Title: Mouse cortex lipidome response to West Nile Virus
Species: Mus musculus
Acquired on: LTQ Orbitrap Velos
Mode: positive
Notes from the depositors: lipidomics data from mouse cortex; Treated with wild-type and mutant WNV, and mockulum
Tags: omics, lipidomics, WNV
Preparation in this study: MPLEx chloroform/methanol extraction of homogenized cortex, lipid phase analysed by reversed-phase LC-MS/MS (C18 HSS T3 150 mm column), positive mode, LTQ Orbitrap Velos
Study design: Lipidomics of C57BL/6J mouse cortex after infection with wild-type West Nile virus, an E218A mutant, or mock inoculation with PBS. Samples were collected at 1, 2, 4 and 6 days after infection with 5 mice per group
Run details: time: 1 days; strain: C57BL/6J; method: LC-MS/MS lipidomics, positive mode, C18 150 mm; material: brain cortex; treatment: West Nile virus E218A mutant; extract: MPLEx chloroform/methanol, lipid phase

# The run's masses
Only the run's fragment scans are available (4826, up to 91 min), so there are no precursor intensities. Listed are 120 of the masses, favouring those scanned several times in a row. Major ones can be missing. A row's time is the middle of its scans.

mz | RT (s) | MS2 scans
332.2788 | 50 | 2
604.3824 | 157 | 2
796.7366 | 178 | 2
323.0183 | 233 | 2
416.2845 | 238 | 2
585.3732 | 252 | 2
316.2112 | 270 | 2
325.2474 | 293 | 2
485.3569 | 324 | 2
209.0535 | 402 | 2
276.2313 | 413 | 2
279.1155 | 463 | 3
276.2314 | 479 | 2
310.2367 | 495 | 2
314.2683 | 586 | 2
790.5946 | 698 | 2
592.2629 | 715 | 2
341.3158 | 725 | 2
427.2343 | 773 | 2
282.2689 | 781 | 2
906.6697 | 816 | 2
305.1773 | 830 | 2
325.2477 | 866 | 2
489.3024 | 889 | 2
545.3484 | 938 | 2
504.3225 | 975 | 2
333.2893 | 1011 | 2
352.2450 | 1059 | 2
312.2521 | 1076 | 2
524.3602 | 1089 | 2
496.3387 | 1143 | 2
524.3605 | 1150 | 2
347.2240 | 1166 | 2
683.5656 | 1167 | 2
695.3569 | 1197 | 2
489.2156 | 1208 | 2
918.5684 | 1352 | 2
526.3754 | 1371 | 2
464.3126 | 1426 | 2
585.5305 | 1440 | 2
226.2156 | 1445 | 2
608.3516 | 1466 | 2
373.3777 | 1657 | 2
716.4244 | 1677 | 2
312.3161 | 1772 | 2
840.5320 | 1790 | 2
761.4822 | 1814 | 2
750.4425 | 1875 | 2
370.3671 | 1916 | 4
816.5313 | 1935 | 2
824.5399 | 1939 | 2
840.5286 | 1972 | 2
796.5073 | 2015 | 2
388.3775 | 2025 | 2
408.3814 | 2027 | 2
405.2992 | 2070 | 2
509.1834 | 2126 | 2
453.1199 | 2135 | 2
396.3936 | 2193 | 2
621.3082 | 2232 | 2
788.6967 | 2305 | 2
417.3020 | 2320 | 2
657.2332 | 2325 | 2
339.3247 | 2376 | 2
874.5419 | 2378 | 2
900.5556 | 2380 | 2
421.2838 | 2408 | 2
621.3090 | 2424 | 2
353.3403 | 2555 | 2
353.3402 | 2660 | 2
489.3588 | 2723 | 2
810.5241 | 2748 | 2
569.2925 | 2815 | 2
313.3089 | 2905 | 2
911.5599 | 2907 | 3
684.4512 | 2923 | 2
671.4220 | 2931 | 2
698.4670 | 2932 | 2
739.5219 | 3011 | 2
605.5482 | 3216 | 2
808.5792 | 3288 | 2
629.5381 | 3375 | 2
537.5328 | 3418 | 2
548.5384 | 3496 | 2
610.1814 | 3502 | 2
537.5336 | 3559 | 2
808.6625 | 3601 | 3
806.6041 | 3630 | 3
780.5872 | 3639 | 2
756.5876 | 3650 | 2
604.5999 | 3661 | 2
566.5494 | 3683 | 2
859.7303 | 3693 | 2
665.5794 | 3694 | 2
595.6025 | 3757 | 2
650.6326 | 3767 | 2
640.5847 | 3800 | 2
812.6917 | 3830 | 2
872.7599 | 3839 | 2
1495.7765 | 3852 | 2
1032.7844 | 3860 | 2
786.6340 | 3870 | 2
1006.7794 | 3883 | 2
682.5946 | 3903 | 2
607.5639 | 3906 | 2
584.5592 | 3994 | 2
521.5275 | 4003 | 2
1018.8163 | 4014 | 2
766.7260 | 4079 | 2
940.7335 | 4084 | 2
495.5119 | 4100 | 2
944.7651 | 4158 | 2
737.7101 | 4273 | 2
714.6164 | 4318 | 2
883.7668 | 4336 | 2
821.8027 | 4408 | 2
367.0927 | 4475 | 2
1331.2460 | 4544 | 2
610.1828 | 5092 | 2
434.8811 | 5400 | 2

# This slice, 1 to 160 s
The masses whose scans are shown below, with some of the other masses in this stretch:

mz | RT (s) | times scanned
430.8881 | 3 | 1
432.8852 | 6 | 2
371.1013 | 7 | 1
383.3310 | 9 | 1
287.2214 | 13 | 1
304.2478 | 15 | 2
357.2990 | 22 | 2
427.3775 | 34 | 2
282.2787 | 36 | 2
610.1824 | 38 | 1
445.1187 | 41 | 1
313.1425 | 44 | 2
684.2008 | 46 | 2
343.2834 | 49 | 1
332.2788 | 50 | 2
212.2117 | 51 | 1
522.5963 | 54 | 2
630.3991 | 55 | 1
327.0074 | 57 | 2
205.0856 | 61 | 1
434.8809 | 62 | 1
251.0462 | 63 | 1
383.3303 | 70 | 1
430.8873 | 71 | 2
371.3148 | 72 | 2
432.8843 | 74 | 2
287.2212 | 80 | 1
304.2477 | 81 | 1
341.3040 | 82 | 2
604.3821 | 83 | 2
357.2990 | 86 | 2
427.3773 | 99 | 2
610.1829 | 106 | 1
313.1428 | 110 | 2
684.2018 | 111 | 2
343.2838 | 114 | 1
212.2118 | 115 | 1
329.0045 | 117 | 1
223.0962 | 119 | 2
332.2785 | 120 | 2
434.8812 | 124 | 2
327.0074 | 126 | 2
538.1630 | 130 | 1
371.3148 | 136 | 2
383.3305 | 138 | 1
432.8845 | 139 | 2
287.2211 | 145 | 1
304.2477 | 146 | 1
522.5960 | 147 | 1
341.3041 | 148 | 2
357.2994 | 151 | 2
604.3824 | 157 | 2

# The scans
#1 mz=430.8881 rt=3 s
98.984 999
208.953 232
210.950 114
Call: Likely inorganic or metal-containing ion. Estimated probability 0.80.

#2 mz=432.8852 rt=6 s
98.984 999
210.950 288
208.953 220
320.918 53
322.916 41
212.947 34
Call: Likely inorganic or metal-containing ion. Estimated probability 0.80.

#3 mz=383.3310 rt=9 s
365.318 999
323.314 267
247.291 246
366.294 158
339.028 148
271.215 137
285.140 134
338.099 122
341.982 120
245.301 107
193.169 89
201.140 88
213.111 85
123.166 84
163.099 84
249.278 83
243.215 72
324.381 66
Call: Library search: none. Candidate ion formulas, none certain: C27H43O+, score 0.31.

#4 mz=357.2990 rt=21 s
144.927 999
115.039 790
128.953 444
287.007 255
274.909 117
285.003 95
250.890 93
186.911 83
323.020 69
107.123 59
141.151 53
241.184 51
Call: Likely formula C21H40O4 ([M+H]+, ion C21H41O4+). Much of the strong signal is not assigned to this ion.

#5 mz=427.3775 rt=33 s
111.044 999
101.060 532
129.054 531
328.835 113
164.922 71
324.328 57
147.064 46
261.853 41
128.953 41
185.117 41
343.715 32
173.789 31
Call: Likely formula C26H50O4 ([M+H]+, ion C26H51O4+). Estimated probability 0.97. Likely class: Fatty Acyls.
Possible structures for C26H50O4 [M+H]+ (probability): bis(8-methylnonyl) hexanedioate, CC(C)CCCCCCCOC(=O)CCCCC(=O)OCCCCCCCC(C)C, p=21% | didecyl hexanedioate, CCCCCCCCCCOC(=O)CCCCC(=O)OCCCCCCCCCC, p=8% | bis(5-methyl-2-propan-2-ylhexyl) hexanedioate, CC(C)CCC(COC(=O)CCCCC(=O)OCC(CCC(C)C)C(C)C)C(C)C, p=3% | none of these, p=68%
Peaks: 185.117 C10H17O3+ | 147.064 C6H11O4+ | 129.054 C6H9O3+ | 111.044 C6H7O2+ | 101.060 C5H9O2+

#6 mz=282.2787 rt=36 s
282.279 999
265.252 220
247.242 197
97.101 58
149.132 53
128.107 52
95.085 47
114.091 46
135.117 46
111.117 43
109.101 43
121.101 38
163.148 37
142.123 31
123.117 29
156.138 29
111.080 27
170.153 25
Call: A weak lead: FA 18:1 amide, C18H35NO, [M+H]+. Estimated probability 0.53.
Peaks: 282.279 C18H36NO+ (precursor) | 265.252 C18H33O+ (NH3 lost) | 247.242 C18H31+ (H2O + NH3 lost) | 170.153 C10H20NO+ | 156.138 C9H18NO+ | 149.132 C11H17+ | 142.123 C8H16NO+ | 135.117 C10H15+ | 128.107 C7H14NO+ | 123.117 C9H15+ | 121.101 C9H13+ | 114.091 C6H12NO+ | 111.117 C8H15+ | 111.080 C7H11O+ | 109.101 C8H13+ | 97.101 C7H13+ | 95.085 C7H11+

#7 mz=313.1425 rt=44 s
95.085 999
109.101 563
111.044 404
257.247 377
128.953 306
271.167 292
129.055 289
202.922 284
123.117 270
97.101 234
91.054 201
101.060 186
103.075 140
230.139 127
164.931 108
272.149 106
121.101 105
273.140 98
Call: Best ion formula, uncertain: C19H21O4+. This scan alone may not settle the call. Estimated probability 0.82.
Peaks: 129.055 C6H9O3+ | 123.117 C9H15+ | 121.101 C9H13+ | 111.044 C6H7O2+ | 109.101 C8H13+ | 103.075 C5H11O2+ | 101.060 C5H9O2+ | 97.101 C7H13+ | 95.085 C7H11+ | 91.054 C7H7+

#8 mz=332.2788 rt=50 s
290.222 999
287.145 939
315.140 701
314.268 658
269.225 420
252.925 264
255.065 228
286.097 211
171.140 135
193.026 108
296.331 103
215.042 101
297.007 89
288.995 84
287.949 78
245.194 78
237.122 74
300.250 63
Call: Best ion formula, uncertain: C18H38NO4+. Much of the strong signal is not assigned to this ion.

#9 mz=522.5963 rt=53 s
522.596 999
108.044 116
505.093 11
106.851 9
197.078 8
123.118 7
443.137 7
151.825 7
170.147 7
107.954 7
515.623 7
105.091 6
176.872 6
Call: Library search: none. Formula: undetermined. Low-mass fragments fit 108.044 C6H6NO+, 105.091 C5H13O2+.

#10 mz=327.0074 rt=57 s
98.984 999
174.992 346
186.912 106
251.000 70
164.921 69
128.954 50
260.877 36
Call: Best ion formula, uncertain: C9H19Cl3O4P+. The call may need more than this one scan. Estimated probability 0.57.

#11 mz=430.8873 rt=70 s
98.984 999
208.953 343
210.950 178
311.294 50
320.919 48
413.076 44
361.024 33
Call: Likely inorganic or metal-containing ion. Estimated probability 0.80.

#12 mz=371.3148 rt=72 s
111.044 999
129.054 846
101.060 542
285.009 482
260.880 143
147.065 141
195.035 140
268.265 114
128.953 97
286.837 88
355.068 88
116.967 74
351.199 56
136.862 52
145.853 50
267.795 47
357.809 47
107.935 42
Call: [M+H]+ of C22H42O4; best candidate, uncertain: Di(2-ethylhexyl) adipate, CCCCC(CC)COC(=O)CCCCC(=O)OCC(CC)CCCC. Estimated probability 0.52. Likely class: Fatty Acyls. This scan alone may not settle the call.
Possible structures for C22H42O4 [M+H]+ (probability): Di(2-ethylhexyl) adipate, CCCCC(CC)COC(=O)CCCCC(=O)OCC(CC)CCCC, p=52% | Dioctyl adipate, CCCCCCCCOC(=O)CCCCC(=O)OCCCCCCCC, p=9% | none of these, p=39%
Peaks: 147.065 C6H11O4+ | 129.054 C6H9O3+ | 111.044 C6H7O2+ | 101.060 C5H9O2+

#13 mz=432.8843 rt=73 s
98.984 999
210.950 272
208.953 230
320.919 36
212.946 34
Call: Likely inorganic or metal-containing ion. Estimated probability 0.80.

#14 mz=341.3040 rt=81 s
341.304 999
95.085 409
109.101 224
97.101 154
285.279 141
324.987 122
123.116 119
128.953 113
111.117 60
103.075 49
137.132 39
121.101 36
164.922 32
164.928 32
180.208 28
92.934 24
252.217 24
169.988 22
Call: Probably MG 18:0, C21H42O4, as [M+H-H2O]+. Estimated probability 0.80.
Peaks: 341.304 C21H41O3+ (precursor) | 285.279 C18H37O2+ (C3H4O lost) | 137.132 C10H17+ | 123.116 C9H15+ | 121.101 C9H13+ | 111.117 C8H15+ | 109.101 C8H13+ | 103.075 C5H11O2+ | 97.101 C7H13+ | 95.085 C7H11+

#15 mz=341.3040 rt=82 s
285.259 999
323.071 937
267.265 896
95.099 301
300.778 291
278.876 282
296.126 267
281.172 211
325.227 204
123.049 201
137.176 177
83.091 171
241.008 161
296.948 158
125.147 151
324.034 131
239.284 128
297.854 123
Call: Best ion formula, uncertain: C21H41O3+. Much of the strong signal is not assigned to this ion.

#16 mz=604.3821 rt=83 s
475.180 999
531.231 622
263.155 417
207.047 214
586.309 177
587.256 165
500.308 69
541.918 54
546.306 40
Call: Ion formula C34H54NO8+; adduct and structure open. This scan alone may not settle the call. Much of the strong signal is not assigned to this ion.

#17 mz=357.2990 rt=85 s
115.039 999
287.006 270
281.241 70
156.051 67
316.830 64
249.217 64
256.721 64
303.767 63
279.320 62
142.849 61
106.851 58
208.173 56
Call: Best ion formula, uncertain: C21H41O4+. Estimated probability 0.68.
Peaks: 115.039 C5H7O3+

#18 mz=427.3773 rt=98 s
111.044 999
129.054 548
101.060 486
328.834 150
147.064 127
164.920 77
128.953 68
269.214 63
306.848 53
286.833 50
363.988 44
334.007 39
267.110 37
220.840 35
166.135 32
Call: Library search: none. Candidate ion formulas, none certain: C26H51O4+, score 0.56. Top candidate: [M+H]+ of C26H50O4. Assuming C26H51O4+: assigned ions: 129.054 C6H9O3+, 111.044 C6H7O2+, 101.060 C5H9O2+.

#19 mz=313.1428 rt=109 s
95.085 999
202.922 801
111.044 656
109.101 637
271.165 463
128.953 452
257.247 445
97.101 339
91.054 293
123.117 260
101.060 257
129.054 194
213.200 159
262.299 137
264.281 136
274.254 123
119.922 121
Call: Best ion formula, uncertain: C19H21O4+. This scan alone may not settle the call. Estimated probability 0.75.
Peaks: 129.054 C6H9O3+ | 123.117 C9H15+ | 111.044 C6H7O2+ | 109.101 C8H13+ | 101.060 C5H9O2+ | 97.101 C7H13+ | 95.085 C7H11+ | 91.054 C7H7+

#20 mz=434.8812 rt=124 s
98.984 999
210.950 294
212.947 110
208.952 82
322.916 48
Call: Likely inorganic or metal-containing ion. Estimated probability 0.80.

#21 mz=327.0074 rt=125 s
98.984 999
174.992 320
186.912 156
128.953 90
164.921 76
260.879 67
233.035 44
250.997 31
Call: Best ion formula, uncertain: C9H19Cl3O4P+. Estimated probability 0.57. Likely class: Organic phosphoric acids and derivatives.
Possible structures for C9H18Cl3O4P [M+H]+ (probability): Tris(1-chloro-2-propyl)phosphate, CC(CCl)OP(=O)(OC(C)CCl)OC(C)CCl, p=20% | none of these, p=80%

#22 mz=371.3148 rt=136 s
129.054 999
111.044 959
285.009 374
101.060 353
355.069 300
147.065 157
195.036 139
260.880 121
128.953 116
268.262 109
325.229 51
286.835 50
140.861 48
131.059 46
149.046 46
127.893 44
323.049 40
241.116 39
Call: Best ion formula, uncertain: C22H43O4+. The call may need more than this one scan. Estimated probability 0.54.
Possible structures for C22H42O4 [M+H]+ (probability): Di(2-ethylhexyl) adipate, CCCCC(CC)COC(=O)CCCCC(=O)OCC(CC)CCCC, p=25% | Dioctyl adipate, CCCCCCCCOC(=O)CCCCC(=O)OCCCCCCCC, p=5% | none of these, p=70%
Peaks: 147.065 C6H11O4+ | 129.054 C6H9O3+ | 111.044 C6H7O2+ | 101.060 C5H9O2+

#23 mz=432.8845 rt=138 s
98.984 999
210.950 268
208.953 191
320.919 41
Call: Likely inorganic or metal-containing ion. Estimated probability 0.80.

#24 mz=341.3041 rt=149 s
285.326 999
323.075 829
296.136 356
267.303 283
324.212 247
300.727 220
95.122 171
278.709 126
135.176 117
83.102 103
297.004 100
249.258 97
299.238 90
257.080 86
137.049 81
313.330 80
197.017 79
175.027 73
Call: Best ion formula, uncertain: C21H41O3+. Much of the strong signal is not assigned to this ion.

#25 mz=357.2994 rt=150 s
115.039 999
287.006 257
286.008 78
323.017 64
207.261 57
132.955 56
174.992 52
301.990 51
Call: Best ion formula, uncertain: C21H41O4+. Estimated probability 0.72. Likely class: Fatty Acyls. This scan alone may not settle the call.
Peaks: 115.039 C5H7O3+

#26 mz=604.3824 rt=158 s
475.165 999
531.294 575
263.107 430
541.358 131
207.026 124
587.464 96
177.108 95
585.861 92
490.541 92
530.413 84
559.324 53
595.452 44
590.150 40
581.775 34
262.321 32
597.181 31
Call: Ion formula C34H54NO8+; adduct and structure open. This scan alone may not settle the call.

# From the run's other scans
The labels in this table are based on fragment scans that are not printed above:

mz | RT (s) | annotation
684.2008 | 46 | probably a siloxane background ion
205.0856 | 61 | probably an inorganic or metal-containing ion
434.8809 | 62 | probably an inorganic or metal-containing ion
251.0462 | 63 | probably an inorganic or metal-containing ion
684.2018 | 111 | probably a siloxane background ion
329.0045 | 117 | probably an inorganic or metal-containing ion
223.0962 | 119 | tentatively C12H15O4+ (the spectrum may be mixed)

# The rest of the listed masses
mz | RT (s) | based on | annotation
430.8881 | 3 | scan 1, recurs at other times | probably an inorganic or metal-containing ion (perhaps background, or a peak's tail)
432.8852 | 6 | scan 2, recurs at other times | probably an inorganic or metal-containing ion (perhaps background, or a peak's tail)
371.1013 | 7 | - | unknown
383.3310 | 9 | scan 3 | unknown
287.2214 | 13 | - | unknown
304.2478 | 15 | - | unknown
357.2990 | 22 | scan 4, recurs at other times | probably C21H40O4 [M+H]+ (the spectrum may be mixed) (perhaps background, or a peak's tail)
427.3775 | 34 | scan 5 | probably C26H50O4 [M+H]+
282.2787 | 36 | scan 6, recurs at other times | tentatively FA 18:1 amide, C18H35NO [M+H]+, usually a lab contaminant (perhaps background, or a peak's tail)
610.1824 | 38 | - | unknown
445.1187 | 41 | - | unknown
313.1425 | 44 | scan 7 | tentatively C19H21O4+
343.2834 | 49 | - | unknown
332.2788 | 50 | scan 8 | tentatively C18H38NO4+ (the spectrum may be mixed)
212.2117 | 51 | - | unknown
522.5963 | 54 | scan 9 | unknown
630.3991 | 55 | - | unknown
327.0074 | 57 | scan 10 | tentatively C9H19Cl3O4P+
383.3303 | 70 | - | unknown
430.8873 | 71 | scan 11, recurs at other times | probably an inorganic or metal-containing ion (perhaps background, or a peak's tail)
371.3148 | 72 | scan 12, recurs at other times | tentatively Di(2-ethylhexyl) adipate, C22H42O4 [M+H]+, usually a lab contaminant (perhaps background, or a peak's tail)
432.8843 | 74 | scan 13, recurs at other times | probably an inorganic or metal-containing ion (perhaps background, or a peak's tail)
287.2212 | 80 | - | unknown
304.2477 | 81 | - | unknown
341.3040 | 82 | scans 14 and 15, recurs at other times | likely MG 18:0, C21H42O4 [M+H-H2O]+ (perhaps background, or a peak's tail)
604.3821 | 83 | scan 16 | probably C34H54NO8+ (the spectrum may be mixed)
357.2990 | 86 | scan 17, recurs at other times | tentatively C21H41O4+ (perhaps background, or a peak's tail)
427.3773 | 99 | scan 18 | unknown
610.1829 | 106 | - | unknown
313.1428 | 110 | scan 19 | tentatively C19H21O4+
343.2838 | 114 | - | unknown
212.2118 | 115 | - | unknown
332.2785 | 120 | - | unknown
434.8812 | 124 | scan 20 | probably an inorganic or metal-containing ion
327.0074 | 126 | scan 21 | tentatively C9H19Cl3O4P+
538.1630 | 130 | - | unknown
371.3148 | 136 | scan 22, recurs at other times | tentatively C22H43O4+ (perhaps background, or a peak's tail)
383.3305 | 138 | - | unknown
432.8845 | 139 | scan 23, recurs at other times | probably an inorganic or metal-containing ion (perhaps background, or a peak's tail)
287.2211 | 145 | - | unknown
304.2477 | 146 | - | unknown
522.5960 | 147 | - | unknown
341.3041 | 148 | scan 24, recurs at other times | tentatively C21H41O3+ (the spectrum may be mixed) (perhaps background, or a peak's tail)
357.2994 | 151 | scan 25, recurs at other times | tentatively C21H41O4+ (perhaps background, or a peak's tail)
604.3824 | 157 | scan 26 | probably C34H54NO8+